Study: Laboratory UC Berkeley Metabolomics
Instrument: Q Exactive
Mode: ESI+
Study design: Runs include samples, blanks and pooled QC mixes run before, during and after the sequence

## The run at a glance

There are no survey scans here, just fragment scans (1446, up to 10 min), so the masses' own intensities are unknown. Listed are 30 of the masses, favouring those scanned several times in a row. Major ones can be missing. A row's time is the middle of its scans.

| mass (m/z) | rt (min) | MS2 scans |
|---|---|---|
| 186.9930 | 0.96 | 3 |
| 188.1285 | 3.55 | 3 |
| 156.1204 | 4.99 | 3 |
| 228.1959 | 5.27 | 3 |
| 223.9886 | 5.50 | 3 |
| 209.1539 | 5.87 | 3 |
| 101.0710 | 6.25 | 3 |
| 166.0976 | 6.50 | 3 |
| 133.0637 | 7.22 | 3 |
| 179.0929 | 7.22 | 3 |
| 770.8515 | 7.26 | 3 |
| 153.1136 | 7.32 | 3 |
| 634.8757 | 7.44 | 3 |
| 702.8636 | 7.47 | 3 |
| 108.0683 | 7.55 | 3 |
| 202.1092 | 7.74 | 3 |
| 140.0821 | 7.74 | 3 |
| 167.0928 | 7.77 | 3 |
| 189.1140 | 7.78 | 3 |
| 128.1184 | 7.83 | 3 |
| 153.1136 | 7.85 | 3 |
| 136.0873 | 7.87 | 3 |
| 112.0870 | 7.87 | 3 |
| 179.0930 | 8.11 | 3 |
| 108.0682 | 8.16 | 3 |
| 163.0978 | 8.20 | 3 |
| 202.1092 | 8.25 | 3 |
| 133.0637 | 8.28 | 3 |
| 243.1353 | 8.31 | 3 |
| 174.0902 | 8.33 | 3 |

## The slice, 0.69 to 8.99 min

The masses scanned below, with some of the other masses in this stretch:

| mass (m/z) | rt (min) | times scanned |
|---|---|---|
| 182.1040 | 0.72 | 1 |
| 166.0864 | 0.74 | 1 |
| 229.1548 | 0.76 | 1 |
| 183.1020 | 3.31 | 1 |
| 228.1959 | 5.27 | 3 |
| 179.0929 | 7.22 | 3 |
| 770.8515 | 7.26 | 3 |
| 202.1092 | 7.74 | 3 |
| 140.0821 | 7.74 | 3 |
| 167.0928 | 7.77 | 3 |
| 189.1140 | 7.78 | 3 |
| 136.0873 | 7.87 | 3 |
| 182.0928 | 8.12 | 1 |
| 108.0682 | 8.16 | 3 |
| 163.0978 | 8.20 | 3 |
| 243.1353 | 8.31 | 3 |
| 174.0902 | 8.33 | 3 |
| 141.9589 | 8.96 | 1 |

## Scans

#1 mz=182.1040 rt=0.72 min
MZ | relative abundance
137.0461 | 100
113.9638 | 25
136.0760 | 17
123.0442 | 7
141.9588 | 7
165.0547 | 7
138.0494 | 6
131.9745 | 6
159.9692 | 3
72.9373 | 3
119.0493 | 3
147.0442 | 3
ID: Neutral losses: C2H7N to 137.0461. Fragments with one fitting formula: 137.0461 C5H5N4O+, 136.0760 C8H10NO+, 123.0442 C7H7O2+. Possible markers: 136.0760 (tyrosine immonium).

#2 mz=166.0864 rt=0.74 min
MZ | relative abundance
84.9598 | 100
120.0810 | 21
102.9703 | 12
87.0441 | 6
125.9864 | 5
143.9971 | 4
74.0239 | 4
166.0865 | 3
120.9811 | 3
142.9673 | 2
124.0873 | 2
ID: Tentative composition C9H12NO2+. The call may need more than this one scan. Some main peaks are unassigned, so the spectrum may be mixed.

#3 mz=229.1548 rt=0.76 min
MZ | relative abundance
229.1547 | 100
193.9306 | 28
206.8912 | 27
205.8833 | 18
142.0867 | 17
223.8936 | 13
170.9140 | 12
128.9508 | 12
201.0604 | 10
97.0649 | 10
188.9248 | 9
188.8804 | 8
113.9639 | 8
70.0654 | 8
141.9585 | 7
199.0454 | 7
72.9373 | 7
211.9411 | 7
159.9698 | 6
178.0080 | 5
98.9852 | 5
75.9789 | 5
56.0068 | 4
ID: Tentative composition C11H21N2O3+. The call may need more than this one scan.

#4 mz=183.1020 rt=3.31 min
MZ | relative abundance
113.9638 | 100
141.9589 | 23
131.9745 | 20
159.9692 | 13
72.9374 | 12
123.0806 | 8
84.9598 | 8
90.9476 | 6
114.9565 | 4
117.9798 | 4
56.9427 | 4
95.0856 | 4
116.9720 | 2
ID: Likely inorganic or metal-containing ion.

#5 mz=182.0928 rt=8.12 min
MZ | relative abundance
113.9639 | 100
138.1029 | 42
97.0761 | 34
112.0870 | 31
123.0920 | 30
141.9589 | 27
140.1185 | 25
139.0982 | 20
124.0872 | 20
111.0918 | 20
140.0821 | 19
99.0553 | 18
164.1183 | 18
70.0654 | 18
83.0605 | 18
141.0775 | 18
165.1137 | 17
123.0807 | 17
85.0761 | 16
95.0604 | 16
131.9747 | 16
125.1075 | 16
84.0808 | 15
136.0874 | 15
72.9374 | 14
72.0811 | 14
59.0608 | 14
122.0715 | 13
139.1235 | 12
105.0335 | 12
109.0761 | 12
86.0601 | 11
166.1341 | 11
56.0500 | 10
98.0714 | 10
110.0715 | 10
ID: Tentative composition C8H12N3O2+. The call may need more than this one scan.
Peak formulas, by exact mass: 140.0821 = C6H10N3O+ loss of C2H2O | 138.1029 = C7H12N3+ loss of CO2 | 136.0874 = C7H10N3+ loss of CH2O2 | 124.0872 = C6H10N3+ loss of C2H2O2 | 123.0920 = C7H11N2+ loss of CHNO2 | 122.0715 = C6H8N3+ loss of C2H4O2 | 112.0870 = C5H10N3+ loss of C3H2O2 | 111.0918 = C6H11N2+ loss of C2HNO2 | 110.0715 = C5H8N3+ loss of C3H4O2 | 109.0761 = C6H9N2+ loss of C2H3NO2 | 105.0335 = C7H5O+ loss of CH7N3O | 99.0553 = C4H7N2O+ loss of C4H5NO | 98.0714 = C4H8N3+ loss of C4H4O2 | 97.0761 = C5H9N2+ loss of C3H3NO2 | 95.0604 = C5H7N2+ loss of C3H5NO2 | 86.0601 = C4H8NO+ loss of C4H4N2O | 85.0761 = C4H9N2+ loss of C4H3NO2 | 84.0808 = C5H10N+ loss of C3H2N2O2 | 83.0605 = C4H7N2+ loss of C4H5NO2 | 72.0811 = C4H10N+ | 70.0654 = C4H8N+ | 59.0608 = C2H7N2+ | 56.0500 = C3H6N+

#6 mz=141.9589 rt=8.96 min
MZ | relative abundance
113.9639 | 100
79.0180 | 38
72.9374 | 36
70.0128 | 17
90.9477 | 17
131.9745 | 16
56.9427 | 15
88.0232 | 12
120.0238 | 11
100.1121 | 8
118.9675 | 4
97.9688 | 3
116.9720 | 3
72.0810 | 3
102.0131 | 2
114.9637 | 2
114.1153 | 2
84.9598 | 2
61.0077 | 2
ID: Likely inorganic or metal-containing ion.

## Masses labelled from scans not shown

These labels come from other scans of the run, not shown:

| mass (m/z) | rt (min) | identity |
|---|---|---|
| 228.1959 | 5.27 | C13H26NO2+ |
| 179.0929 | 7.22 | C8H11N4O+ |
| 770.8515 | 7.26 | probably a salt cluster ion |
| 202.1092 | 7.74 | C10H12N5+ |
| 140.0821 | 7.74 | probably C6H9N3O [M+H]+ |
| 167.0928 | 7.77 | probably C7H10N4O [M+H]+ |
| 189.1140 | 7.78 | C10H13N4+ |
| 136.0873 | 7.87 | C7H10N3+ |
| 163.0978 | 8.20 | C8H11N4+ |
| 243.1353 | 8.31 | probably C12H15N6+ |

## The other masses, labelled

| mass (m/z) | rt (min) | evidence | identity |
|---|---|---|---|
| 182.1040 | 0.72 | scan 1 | unassigned |
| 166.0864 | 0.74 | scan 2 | tentatively C9H12NO2+ (the spectrum may be mixed) |
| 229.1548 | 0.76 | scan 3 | tentatively C11H21N2O3+ |
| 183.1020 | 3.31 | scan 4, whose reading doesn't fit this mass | unassigned |
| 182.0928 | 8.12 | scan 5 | tentatively C8H12N3O2+ |
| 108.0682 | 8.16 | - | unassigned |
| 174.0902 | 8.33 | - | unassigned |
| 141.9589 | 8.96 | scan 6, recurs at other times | probably an inorganic or metal-containing ion (perhaps background, or a peak's tail) |